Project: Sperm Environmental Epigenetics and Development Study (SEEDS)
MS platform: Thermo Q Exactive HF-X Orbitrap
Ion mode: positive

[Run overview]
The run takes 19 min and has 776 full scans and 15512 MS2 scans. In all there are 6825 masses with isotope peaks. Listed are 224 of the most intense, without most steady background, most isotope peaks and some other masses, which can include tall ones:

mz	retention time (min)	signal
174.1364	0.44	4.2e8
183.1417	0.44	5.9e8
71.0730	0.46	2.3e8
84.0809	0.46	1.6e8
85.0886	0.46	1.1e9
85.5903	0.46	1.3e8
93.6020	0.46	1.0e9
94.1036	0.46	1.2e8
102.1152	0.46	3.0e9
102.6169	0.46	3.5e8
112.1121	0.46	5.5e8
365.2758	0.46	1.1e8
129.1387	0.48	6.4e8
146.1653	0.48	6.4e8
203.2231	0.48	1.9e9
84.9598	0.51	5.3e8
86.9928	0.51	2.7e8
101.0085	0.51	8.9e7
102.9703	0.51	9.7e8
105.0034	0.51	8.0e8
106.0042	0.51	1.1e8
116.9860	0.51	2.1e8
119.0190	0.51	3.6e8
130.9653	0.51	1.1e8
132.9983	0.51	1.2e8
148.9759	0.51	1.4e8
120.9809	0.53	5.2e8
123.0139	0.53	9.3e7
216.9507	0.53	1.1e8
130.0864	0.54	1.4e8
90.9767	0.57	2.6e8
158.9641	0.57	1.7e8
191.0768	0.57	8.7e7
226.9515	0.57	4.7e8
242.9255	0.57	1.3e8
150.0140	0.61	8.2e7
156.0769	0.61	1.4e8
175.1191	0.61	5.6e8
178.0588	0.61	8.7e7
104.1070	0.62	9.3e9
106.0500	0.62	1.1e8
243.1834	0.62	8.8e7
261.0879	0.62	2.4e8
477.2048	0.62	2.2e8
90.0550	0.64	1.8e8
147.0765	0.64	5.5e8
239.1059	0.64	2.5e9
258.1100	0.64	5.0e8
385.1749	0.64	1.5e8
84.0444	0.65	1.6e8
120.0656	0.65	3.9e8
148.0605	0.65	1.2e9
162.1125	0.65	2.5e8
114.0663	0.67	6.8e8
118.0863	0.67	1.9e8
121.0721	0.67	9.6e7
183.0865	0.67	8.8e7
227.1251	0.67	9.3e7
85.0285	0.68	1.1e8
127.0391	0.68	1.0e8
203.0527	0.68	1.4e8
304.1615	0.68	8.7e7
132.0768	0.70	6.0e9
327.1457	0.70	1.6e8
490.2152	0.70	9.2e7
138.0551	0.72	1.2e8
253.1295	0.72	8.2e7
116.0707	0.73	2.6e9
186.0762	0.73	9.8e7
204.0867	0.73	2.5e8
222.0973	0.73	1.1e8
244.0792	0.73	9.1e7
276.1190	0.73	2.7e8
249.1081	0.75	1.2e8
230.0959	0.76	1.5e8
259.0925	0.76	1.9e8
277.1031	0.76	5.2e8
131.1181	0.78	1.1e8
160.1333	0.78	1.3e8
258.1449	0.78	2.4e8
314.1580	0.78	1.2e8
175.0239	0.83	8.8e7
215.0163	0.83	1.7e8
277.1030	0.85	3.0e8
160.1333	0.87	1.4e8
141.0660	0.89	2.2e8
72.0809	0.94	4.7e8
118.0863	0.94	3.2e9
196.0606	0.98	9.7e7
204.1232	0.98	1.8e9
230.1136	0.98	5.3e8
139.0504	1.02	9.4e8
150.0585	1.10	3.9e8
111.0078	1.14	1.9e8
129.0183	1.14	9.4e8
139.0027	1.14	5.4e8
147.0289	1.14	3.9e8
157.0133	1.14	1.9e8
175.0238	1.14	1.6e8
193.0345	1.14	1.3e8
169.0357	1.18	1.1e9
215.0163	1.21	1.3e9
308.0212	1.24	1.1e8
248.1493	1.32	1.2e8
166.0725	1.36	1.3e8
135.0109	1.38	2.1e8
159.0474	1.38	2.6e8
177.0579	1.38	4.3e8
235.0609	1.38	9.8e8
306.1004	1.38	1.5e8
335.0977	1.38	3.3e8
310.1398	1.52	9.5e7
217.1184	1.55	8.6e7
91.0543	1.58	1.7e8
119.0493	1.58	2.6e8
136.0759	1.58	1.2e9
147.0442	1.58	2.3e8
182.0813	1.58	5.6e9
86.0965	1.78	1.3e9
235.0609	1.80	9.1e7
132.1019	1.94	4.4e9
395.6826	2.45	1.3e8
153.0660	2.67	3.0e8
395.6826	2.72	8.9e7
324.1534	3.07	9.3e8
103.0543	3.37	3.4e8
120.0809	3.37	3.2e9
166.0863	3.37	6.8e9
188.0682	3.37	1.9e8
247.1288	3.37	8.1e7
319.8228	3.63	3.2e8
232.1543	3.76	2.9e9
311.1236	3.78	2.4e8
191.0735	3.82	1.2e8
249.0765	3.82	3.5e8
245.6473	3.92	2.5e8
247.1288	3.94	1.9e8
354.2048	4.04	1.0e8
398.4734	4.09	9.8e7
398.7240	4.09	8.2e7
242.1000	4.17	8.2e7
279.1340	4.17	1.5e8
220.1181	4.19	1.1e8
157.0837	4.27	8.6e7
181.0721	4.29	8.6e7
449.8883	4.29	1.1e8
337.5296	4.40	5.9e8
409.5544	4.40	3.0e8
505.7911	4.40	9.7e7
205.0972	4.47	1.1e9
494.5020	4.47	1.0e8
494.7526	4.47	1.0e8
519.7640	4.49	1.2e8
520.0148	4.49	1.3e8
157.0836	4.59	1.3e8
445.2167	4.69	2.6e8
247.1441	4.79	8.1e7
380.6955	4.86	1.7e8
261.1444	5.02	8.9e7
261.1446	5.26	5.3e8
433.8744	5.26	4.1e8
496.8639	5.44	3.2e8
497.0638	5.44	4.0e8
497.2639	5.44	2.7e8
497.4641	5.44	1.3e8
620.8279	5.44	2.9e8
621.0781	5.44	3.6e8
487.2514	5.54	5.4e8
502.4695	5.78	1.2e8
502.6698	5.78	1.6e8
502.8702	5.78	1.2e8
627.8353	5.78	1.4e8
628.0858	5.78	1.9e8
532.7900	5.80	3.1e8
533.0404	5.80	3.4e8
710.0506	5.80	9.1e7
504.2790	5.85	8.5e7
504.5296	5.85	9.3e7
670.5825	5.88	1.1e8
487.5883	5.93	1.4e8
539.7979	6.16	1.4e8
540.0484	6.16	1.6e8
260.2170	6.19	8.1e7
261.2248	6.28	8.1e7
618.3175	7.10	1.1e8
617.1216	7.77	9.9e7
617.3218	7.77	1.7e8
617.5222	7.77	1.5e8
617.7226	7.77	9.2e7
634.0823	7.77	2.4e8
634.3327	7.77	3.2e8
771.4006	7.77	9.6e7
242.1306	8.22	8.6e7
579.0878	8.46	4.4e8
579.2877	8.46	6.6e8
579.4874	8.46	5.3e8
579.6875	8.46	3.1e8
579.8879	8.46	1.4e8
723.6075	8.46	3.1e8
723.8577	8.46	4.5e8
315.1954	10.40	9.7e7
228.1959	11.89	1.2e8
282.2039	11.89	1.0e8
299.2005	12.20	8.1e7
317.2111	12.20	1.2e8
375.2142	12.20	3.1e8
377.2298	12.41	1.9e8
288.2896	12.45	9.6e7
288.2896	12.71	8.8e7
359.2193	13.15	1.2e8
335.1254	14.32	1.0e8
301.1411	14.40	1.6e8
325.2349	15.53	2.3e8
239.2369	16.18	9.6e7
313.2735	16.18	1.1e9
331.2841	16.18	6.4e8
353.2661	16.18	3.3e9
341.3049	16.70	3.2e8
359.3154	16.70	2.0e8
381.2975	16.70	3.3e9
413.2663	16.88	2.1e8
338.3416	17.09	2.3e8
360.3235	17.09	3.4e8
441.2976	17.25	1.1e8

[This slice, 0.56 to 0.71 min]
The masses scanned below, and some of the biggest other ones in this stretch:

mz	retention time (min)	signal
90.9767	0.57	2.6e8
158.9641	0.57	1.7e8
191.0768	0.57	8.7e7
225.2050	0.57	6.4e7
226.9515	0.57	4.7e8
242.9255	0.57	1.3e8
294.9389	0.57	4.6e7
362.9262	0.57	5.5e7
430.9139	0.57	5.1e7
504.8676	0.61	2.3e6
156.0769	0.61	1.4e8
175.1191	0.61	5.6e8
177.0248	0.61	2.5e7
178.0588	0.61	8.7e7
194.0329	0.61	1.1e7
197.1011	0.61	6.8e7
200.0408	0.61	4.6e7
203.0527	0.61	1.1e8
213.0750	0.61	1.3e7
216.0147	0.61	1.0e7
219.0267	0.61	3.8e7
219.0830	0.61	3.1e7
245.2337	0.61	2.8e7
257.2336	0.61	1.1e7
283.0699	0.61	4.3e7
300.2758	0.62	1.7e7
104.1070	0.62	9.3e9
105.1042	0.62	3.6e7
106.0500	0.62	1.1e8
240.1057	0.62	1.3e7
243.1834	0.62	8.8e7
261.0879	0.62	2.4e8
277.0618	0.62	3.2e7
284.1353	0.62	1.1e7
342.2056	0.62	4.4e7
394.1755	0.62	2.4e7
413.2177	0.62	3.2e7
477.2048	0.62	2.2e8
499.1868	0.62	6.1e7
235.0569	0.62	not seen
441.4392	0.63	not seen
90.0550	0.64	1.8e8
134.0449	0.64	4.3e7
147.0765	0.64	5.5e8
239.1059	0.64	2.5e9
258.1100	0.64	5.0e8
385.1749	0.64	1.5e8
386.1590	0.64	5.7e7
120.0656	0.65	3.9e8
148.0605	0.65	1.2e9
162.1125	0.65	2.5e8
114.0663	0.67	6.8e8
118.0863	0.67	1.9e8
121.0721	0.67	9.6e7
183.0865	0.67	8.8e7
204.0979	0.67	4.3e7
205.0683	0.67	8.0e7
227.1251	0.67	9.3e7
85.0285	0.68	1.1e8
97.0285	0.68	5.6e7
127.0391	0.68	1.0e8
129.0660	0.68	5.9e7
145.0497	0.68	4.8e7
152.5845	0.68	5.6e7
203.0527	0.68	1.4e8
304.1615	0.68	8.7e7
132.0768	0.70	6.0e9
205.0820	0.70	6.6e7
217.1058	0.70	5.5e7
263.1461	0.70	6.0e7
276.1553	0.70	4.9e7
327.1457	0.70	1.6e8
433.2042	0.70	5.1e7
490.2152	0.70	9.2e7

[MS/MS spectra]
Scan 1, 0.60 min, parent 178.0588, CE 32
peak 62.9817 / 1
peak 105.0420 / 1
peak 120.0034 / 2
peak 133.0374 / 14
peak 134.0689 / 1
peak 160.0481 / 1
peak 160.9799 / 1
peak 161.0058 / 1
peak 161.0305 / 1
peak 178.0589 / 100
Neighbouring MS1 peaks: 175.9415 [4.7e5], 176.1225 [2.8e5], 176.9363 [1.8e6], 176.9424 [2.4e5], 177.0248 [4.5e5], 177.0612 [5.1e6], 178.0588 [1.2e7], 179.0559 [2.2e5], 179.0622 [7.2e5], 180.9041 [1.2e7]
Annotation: Likely histidine, NC(Cc1c[nH]cn1)C(=O)O (C6H9N3O2, [M+Na]+). Estimated probability 0.82.
Annotated peaks:
105.0420: C4H6N2Na+ (loss of C2H3NO2)
133.0374: C5H6N2NaO+ (loss of CH3NO)
134.0689: C5H9N3Na+ (loss of CO2)
160.0481: C6H7N3NaO+ (loss of H2O)
178.0589: C6H9N3NaO2+ precursor
Chance of each structure for C6H9N3O2 [M+Na]+:
histidine, NC(Cc1c[nH]cn1)C(=O)O: 82%
NC(Cc1cn2n1C2)C(=O)O: 5%
2-amino-3-(4H-pyrazol-3-yl)propanoic acid, NC(CC1=NN=CC1)C(=O)O: 3%
none of these: 10%

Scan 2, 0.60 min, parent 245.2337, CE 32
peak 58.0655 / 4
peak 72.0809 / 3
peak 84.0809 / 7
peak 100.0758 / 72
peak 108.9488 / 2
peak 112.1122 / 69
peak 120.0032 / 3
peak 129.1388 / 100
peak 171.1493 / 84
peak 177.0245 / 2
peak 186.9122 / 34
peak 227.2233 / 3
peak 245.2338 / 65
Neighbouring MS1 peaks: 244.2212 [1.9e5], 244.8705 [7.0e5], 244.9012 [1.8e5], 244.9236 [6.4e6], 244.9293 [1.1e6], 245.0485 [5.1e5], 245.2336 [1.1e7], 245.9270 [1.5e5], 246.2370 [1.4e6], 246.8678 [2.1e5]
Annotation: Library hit: N1-acetylspermine; C12H28N4O; [M+H]+; O=C(C)NCCCNCCCCNCCCN.
Annotated peaks:
58.0655: C3H8N+
72.0809: C4H10N+
84.0809: C5H10N+
100.0758: C5H10NO+ from *CCCNC(C)=O
112.1122: C7H14N+
129.1388: C7H17N2+ from *CCCCNCCCN
171.1493: C9H19N2O+ from *CCCCNCCCNC(C)=O
227.2233: C12H27N4+ (loss of H2O)
245.2338: C12H29N4O+ precursor

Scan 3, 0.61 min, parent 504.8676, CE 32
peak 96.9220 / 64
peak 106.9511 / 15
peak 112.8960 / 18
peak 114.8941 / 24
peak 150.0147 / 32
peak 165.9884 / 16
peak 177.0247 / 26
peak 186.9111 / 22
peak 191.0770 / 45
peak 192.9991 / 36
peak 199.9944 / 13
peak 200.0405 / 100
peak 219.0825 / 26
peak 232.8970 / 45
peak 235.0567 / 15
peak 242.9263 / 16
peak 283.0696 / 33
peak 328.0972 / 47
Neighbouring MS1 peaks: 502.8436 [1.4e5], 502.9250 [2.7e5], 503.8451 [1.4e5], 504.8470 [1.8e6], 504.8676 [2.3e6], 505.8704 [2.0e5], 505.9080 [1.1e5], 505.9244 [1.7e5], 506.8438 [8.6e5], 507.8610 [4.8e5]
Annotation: Likely inorganic or metal-containing ion. This scan alone may not settle the call. Estimated probability 0.78.

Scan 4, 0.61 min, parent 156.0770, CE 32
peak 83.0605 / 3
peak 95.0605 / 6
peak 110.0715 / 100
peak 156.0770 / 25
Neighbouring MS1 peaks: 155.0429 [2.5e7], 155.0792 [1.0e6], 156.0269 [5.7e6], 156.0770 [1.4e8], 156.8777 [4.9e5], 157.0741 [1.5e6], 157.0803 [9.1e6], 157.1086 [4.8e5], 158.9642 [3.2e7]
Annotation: Appears at about the same time as scan 1, and together they fit one molecule, C6H9N3O2, as [M+Na]+ there and [M+H]+ here. The ion is then C6H10N3O2+.
Annotated peaks:
95.0605: C5H7N2+ (loss of CH3NO2)
110.0715: C5H8N3+ (loss of CH2O2)
156.0770: C6H10N3O2+ precursor

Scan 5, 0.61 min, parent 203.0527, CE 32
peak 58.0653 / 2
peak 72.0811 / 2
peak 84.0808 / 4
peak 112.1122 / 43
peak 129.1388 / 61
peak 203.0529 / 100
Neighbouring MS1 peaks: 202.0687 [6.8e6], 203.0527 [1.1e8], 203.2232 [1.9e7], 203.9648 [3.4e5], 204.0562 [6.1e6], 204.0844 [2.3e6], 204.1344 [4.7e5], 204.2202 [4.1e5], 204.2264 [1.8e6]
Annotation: Not annotated.

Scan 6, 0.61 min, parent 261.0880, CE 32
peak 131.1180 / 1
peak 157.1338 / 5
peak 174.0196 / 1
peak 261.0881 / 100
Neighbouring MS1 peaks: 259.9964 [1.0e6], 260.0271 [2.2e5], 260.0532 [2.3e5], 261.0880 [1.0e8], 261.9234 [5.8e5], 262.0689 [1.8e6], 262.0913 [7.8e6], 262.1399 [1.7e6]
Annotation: 4-(2-Hydroxyethyl)-1-piperazineethanesulfonic acid, O=S(=O)(O)CCN1CCN(CCO)CC1; C8H18N2O4S, [M+Na]+. No standard was run. Estimated probability 0.96. Class: Diazinanes.
Annotated peaks:
131.1180: C6H15N2O+ from *N1CCN(CCO)CC1
157.1338: C8H17N2O+ from *CCN1CCN(CCO)CC1
174.0196: C4H9NNaO3S+ (loss of C4H9NO)
261.0881: C8H18N2NaO4S+ precursor
Chance of each structure for C8H18N2O4S [M+Na]+:
4-(2-Hydroxyethyl)-1-piperazineethanesulfonic acid, O=S(=O)(O)CCN1CCN(CCO)CC1: 96%
none of these: 4%

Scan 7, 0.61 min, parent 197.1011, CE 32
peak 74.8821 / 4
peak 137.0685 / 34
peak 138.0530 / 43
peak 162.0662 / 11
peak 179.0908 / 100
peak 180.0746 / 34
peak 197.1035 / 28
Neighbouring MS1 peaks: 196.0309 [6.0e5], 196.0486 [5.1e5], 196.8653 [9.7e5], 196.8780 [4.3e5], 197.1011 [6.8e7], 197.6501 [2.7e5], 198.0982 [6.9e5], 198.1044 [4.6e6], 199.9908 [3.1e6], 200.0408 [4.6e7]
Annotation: [M+Na]+, C6H14N4O2, N=C(N)NCCCC(N)C(=O)O, Arginine [level 2].
Annotated peaks:
137.0685: C5H10N2NaO+ (loss of CH4N2O)
138.0530: C5H9NNaO2+ (loss of CH5N3)
179.0908: C6H12N4NaO+ (loss of H2O)
180.0746: C6H11N3NaO2+ (loss of NH3)

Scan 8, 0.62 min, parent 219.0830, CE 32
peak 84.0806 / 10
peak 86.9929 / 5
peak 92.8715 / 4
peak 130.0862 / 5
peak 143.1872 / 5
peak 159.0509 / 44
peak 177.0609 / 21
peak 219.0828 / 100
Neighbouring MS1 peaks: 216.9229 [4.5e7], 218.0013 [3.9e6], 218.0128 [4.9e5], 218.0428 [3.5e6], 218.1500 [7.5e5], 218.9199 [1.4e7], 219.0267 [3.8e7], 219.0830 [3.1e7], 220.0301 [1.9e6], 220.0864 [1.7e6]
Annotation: Appears at about the same time as scan 7, and the two masses fit one molecule, C6H14N4O2, as [M+Na]+ there and [M+2Na-H]+ here. Without that clue: No confident match or formula. The spectrum may be mixed.

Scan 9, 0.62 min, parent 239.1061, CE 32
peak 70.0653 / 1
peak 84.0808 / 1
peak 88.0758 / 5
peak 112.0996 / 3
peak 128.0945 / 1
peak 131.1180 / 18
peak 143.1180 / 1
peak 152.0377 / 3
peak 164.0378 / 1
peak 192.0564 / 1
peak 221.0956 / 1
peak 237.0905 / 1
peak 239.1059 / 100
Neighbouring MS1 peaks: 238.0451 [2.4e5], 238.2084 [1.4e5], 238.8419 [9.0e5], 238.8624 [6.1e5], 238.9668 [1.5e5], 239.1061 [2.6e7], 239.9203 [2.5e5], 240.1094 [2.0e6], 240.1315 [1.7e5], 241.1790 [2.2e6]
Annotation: Comes out with scan 6, and together they fit one molecule, C8H18N2O4S, as [M+Na]+ there and [M+H]+ here. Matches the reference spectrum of 4-(2-Hydroxyethyl)-1-piperazineethanesulfonic acid. Formula C8H18N2O4S, ion [M+H]+, structure N1(CCS(=O)(=O)[O-])CC[NH+](CCO)CC1.
Annotated peaks:
70.0653: C4H8N+
84.0808: C5H10N+
88.0758: C4H10NO+
131.1180: C6H15N2O+
143.1180: C7H15N2O+ (loss of CH4O3S)
152.0377: C4H10NO3S+ (loss of C4H9NO)
164.0378: C5H10NO3S+ (loss of C3H9NO)
221.0956: C8H17N2O3S+ (loss of H2O)
239.1059: C8H19N2O4S+ precursor

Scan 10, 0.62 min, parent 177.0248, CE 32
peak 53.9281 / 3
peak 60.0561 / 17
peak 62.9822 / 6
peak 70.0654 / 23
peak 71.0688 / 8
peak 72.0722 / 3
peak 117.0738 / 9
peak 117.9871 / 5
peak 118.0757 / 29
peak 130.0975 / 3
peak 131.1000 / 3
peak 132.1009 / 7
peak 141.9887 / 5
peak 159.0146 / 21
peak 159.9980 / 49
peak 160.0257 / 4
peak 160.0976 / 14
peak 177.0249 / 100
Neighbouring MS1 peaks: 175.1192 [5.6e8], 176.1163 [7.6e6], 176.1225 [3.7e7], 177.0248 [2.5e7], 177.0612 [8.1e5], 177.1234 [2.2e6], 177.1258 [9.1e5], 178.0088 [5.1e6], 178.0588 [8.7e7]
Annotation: Precursor loses NH3 to 159.9980, H2O to 159.0146.

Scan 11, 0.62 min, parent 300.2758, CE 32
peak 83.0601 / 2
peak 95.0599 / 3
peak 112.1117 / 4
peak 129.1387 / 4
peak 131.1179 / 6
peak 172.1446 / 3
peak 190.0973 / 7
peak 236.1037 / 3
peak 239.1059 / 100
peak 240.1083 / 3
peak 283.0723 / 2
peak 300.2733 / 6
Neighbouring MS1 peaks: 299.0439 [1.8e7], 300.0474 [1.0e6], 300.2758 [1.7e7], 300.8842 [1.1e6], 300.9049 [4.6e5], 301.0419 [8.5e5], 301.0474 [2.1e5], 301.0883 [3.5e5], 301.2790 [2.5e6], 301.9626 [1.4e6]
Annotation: Best ion formula, uncertain: C15H34N5O+. This ion alone may not settle the call. Much of the strong signal is not assigned to this ion.

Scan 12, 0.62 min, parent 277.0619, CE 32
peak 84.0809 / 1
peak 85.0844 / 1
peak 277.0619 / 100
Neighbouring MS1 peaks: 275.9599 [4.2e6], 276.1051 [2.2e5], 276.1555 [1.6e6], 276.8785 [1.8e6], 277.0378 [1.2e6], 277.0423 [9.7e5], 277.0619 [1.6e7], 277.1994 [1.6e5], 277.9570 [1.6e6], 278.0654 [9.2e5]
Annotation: Comes out with scan 6, and the two masses fit one molecule, C8H18N2O4S, as [M+Na]+ there and [M+K]+ here. 4-(2-Hydroxyethyl)-1-piperazineethanesulfonic acid, O=S(=O)(O)CCN1CCN(CCO)CC1; C8H18N2O4S, [M+K]+. No standard was run. This ion alone may not settle the call. Estimated probability 0.91.
Annotated peaks:
84.0809: C5H10N+
277.0619: C8H18KN2O4S+ precursor

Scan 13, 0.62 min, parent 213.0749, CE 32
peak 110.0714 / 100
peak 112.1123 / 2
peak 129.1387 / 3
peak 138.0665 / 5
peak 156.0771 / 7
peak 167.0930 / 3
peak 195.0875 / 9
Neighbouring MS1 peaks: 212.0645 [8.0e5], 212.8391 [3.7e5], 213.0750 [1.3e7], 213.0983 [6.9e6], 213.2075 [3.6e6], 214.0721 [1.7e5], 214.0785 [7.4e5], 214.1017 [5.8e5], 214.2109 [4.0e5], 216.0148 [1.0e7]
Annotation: Comes out with scan 7, and the two masses fit one molecule, C6H14N4O2, as [M+Na]+ there and [M+K]+ here. [M+K]+ of C6H14N4O2; best candidate, uncertain: Arginine, NC(N)=NCCCC(N)C(=O)O. This ion alone may not settle the call. Estimated probability 0.65.
Annotated peaks:
110.0714: C5H8N3+
138.0665: C6H8N3O+
156.0771: C6H10N3O2+

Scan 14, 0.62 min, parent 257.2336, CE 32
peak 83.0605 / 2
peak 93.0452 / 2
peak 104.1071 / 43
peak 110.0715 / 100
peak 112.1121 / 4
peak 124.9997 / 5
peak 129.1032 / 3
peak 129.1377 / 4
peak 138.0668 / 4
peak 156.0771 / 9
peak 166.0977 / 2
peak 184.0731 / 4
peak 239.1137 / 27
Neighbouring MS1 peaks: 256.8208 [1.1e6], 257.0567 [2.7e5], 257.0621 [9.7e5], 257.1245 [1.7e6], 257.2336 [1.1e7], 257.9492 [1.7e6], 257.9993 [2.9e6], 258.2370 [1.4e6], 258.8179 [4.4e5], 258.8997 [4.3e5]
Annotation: Small ions: 104.1071 C5H14NO+. Possible markers: 104.1071 (choline). Candidate ion formulas, none certain: C13H29N4O+, score 0.48.

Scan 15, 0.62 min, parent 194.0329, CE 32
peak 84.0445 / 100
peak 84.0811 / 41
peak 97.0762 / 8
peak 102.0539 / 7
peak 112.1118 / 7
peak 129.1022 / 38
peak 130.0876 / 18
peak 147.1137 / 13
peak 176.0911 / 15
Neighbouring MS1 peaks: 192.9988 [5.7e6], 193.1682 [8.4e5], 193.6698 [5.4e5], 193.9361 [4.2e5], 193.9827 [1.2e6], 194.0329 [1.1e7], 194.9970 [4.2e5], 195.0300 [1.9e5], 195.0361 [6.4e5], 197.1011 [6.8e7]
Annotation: Appears at about the same time as scan 1, and together they fit one molecule, C6H9N3O2, as [M+Na]+ there and [M+K]+ here. So this ion is probably C6H9KN3O2+.

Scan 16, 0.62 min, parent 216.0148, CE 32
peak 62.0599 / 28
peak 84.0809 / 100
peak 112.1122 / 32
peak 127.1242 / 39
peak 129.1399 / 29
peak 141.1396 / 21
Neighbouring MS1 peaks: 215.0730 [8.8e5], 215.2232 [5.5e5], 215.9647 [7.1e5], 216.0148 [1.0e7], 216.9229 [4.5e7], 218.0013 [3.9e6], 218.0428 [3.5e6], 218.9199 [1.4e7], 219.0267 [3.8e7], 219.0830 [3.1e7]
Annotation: Likely inorganic or metal-containing ion. This scan alone may not settle the call. Estimated probability 0.78.

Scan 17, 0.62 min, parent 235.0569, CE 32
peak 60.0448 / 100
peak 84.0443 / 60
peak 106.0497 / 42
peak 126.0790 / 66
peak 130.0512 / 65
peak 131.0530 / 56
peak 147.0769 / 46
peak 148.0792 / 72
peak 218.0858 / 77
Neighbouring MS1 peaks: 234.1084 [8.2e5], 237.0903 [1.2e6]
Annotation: The ion is C6H13KN4NaO2+. This ion alone may not settle the call. Estimated probability 0.96.
Annotated peaks:
60.0448: C2H6NO+
84.0443: C4H6NO+

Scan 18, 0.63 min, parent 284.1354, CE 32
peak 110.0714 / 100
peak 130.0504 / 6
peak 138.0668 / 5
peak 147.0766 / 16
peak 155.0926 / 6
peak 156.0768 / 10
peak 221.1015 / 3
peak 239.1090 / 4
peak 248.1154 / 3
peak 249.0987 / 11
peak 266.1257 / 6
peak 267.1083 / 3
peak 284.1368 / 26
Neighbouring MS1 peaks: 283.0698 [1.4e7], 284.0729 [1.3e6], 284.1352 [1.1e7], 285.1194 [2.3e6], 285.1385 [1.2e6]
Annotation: Likely formula C11H17N5O4 ([M+H]+, ion C11H18N5O4+). Estimated probability 0.97. Class: Carboxylic acids and derivatives.
Annotated peaks:
110.0714: C5H8N3+
130.0504: C5H8NO3+
138.0668: C6H8N3O+
147.0766: C5H11N2O3+
155.0926: C6H11N4O+
156.0768: C6H10N3O2+
249.0987: C11H13N4O3+ (loss of H2O + NH3)
266.1257: C11H16N5O3+ (loss of H2O)
284.1368: C11H18N5O4+ precursor
Chance of each structure for C11H17N5O4 [M+H]+:
Histidylglutamine, NC(=O)CCC(NC(=O)C(N)Cc1c[nH]cn1)C(=O)O: 45%
none of these: 55%

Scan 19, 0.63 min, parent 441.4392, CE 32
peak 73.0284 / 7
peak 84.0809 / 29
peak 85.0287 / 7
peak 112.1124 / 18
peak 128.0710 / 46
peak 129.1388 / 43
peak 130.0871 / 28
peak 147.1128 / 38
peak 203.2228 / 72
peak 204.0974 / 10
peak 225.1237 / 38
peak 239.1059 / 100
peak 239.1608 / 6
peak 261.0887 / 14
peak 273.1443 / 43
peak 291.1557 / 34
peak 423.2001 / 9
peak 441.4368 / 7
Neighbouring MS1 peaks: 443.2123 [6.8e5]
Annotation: Small ions: 147.1128 C6H15N2O2+, 129.1388 C7H17N2+, 128.0710 C6H10NO2+, 112.1124 C7H14N+, 85.0287 C4H5O2+, 84.0809 C5H10N+, 73.0284 C3H5O2+. Possible markers: 84.0809 (lysine or pipecolate immonium).

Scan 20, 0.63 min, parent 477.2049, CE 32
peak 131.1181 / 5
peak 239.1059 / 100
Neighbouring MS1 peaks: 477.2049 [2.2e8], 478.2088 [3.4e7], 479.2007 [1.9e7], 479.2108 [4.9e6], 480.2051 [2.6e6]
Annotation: Comes out with scan 6, and together they fit one molecule, C8H18N2O4S, as [M+Na]+ there and [2M+H]+ here. So this ion is probably C16H37N4O8S2+.
Annotated peaks:
131.1181: C6H15N2O+

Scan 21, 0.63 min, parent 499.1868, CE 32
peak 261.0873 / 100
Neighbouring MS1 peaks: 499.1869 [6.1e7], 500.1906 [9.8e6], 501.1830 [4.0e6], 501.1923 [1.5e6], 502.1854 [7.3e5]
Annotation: Elutes with scan 6, and together they fit one molecule, C8H18N2O4S, as [M+Na]+ there and [2M+Na]+ here. The ion is then C16H36N4NaO8S2+.

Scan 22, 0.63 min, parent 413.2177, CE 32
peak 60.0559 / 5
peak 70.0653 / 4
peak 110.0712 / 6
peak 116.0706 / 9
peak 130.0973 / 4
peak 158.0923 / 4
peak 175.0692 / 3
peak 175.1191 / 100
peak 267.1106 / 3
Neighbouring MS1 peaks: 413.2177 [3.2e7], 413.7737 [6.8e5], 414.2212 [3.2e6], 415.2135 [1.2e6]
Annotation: Small ions: 116.0706 C5H10NO2+, 110.0712 C5H8N3+.

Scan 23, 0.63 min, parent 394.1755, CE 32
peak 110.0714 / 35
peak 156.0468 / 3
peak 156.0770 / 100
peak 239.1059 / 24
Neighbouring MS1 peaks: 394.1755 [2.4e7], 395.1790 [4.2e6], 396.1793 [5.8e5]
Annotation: Small ions: 156.0770 C6H10N3O2+, 110.0714 C5H8N3+. Possible markers: 110.0714 (histidine immonium). Candidate ion formulas, none certain: C14H28N5O6S+, score 0.25.

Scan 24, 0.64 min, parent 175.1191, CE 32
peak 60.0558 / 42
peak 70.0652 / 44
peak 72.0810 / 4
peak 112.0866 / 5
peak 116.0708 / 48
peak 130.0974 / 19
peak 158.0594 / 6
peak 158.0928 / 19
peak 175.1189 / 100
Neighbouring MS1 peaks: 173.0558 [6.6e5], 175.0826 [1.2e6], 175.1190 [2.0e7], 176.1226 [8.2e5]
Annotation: Appears at about the same time as scan 7, and together they fit one molecule, C6H14N4O2, as [M+Na]+ there and [M+H]+ here. [M+H]+, C6H14N4O2, N=C(N)NCCCC(N)C(=O)O, Arginine [level 2].
Annotated peaks:
70.0652: C4H8N+
72.0810: C4H10N+
112.0866: C5H10N3+ (loss of CH5NO2)
116.0708: C5H10NO2+ from *CCCC(N)C(=O)O
130.0974: C5H12N3O+ (loss of CH3NO)
158.0928: C6H12N3O2+ (loss of NH3)
175.1189: C6H15N4O2+ precursor

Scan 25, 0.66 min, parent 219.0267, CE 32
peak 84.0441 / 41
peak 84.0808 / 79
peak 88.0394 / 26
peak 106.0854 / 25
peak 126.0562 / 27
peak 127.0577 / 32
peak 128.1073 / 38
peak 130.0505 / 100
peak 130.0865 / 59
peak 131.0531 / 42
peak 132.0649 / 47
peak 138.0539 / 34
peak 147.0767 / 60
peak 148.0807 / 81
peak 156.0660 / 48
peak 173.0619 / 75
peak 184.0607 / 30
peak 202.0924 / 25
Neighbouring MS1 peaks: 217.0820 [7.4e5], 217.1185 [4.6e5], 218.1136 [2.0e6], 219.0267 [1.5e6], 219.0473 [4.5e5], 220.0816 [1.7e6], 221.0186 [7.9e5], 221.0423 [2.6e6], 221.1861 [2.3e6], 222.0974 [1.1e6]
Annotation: Small ions: 130.0505 C5H8NO3+, 88.0394 C3H6NO2+, 84.0441 C4H6NO+. Possible markers: 84.0441 (glutamate or glutamine fragment).

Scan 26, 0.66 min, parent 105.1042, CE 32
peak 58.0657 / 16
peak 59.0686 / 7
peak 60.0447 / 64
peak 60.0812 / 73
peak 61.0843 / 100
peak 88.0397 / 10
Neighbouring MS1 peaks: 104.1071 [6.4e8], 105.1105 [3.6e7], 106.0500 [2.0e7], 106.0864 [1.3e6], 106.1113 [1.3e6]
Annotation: Small ions: 60.0812 C3H10N+, 60.0447 C2H6NO+, 58.0657 C3H8N+. The spectrum may be mixed.

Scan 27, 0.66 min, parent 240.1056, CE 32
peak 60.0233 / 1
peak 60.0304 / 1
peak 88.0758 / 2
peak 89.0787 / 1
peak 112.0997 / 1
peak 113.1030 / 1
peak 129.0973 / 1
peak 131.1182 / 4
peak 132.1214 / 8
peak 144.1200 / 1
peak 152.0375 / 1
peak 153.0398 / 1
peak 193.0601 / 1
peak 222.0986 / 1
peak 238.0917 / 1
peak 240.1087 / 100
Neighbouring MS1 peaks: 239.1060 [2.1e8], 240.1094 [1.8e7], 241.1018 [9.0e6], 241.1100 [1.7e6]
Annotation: Small ions: 88.0758 C4H10NO+. The spectrum may be mixed.

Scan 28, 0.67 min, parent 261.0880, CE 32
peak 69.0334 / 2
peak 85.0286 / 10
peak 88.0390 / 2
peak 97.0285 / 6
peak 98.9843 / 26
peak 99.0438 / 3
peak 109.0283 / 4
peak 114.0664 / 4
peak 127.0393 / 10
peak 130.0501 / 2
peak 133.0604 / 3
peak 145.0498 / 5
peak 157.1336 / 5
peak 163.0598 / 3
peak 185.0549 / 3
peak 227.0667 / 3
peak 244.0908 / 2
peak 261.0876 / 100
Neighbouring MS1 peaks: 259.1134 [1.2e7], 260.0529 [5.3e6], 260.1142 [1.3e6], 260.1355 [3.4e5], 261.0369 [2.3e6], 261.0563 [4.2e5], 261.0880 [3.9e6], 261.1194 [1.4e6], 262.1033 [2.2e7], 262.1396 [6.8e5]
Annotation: Small ions: 145.0498 C6H9O4+, 127.0393 C6H7O3+, 114.0664 C4H8N3O+, 109.0283 C6H5O2+, 99.0438 C5H7O2+, 97.0285 C5H5O2+, 88.0390 C3H6NO2+, 85.0286 C4H5O2+, 69.0334 C4H5O+. Candidate ion formulas, none certain: C8H18N2NaO4S+, score 0.26. The spectrum may be mixed.

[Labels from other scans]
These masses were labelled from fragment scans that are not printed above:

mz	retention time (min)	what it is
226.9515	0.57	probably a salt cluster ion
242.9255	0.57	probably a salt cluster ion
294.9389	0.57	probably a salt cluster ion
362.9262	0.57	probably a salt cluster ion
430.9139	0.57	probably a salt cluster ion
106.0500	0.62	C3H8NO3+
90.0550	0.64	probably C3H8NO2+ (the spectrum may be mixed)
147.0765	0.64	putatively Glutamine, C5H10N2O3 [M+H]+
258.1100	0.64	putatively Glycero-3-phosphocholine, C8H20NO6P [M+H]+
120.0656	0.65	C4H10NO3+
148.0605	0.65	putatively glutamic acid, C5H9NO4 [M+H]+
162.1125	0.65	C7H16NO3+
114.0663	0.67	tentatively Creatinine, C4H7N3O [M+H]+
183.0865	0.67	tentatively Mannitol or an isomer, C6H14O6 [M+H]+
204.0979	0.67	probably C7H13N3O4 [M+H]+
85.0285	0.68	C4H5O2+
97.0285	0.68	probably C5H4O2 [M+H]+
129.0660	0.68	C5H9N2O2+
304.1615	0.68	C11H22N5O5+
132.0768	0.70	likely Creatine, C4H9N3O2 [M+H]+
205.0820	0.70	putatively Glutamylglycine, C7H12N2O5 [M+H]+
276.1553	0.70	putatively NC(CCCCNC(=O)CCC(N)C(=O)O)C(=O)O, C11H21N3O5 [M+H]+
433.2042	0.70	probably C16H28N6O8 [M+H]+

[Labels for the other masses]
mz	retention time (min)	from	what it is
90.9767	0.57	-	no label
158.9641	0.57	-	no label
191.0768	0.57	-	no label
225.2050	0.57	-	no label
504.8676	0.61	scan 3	probably an inorganic or metal-containing ion
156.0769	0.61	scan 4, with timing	probably [M+H]+ of the molecule that gives 178.0588 (likely histidine)
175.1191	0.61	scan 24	putatively Arginine, C6H14N4O2 [M+H]+
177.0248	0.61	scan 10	no label
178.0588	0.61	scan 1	likely histidine, C6H9N3O2 [M+Na]+
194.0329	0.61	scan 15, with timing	probably [M+K]+ of the molecule that gives 178.0588 (likely histidine)
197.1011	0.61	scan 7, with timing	probably [M+Na]+ of the molecule that gives 175.1191 (putatively Arginine)
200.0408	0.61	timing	probably [M+2Na-H]+ of the molecule that gives 178.0588 (likely histidine)
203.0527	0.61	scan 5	no label
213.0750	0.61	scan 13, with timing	probably [M+K]+ of the molecule that gives 175.1191 (putatively Arginine)
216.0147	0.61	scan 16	probably an inorganic or metal-containing ion
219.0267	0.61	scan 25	no label
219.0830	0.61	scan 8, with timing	probably [M+2Na-H]+ of the molecule that gives 175.1191 (putatively Arginine)
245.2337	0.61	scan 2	putatively N1-acetylspermine, C12H28N4O [M+H]+
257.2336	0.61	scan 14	no label
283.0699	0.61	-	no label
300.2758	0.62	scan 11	tentatively C15H34N5O+ (the spectrum may be mixed)
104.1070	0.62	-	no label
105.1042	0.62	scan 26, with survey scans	probably an isotope peak of 104.1070
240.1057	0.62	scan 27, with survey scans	probably an isotope peak of 239.1059
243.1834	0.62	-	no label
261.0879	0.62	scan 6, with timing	probably [M+Na]+ of the molecule that gives 239.1059 (C8H18N2O4S), usually a lab contaminant
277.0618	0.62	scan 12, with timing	probably [M+K]+ of the molecule that gives 239.1059 (C8H18N2O4S), usually a lab contaminant
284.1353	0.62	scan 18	probably C11H17N5O4 [M+H]+
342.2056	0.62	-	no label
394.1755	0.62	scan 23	no label
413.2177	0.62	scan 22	no label
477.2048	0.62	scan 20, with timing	probably [2M+H]+ of the molecule that gives 239.1059 (C8H18N2O4S), usually a lab contaminant
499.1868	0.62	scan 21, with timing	probably [2M+Na]+ of the molecule that gives 239.1059 (C8H18N2O4S), usually a lab contaminant
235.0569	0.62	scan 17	probably C6H13KN4NaO2+ (not in the survey scan, so doubtful)
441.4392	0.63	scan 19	no label
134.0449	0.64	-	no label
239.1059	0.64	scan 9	putatively 4-(2-Hydroxyethyl)-1-piperazineethanesulfonic acid, C8H18N2O4S [M+H]+, usually a lab contaminant
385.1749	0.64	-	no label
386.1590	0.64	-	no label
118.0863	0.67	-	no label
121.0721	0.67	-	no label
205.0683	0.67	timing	probably [M+Na]+ of the molecule that gives 183.0865 (tentatively Mannitol or an isomer)
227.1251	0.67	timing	probably [2M+H]+ of the molecule that gives 114.0663 (tentatively Creatinine)
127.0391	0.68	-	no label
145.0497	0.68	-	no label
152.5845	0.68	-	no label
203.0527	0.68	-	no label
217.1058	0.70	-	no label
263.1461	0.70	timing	probably [2M+H]+ of the molecule that gives 132.0768 (likely Creatine)
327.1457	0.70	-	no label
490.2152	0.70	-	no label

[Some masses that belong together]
- At 0.61 min, 4 masses probably come from one molecule, putatively Arginine (C6H14N4O2): 175.1191 [M+H]+, 197.1011 [M+Na]+, 213.0750 [M+K]+ and 219.0830 [M+2Na-H]+.
- At 0.61 min, 4 masses probably come from one molecule, likely histidine (C6H9N3O2): 178.0588 [M+Na]+, 156.0769 [M+H]+, 194.0329 [M+K]+ and 200.0408 [M+2Na-H]+.
- At 0.64 min, 5 masses probably come from one molecule, putatively 4-(2-Hydroxyethyl)-1-piperazineethanesulfonic acid (C8H18N2O4S), usually a lab contaminant: 239.1059 [M+H]+, 261.0879 [M+Na]+, 277.0618 [M+K]+, 477.2048 [2M+H]+ and 499.1868 [2M+Na]+.
- At 0.67 min, 2 masses probably come from one molecule, tentatively Creatinine (C4H7N3O): 114.0663 [M+H]+ and 227.1251 [2M+H]+.
- At 0.67 min, 2 masses probably come from one molecule, tentatively Mannitol or an isomer (C6H14O6): 183.0865 [M+H]+ and 205.0683 [M+Na]+.
- At 0.70 min, 2 masses probably come from one molecule, likely Creatine (C4H9N3O2): 132.0768 [M+H]+ and 263.1461 [2M+H]+.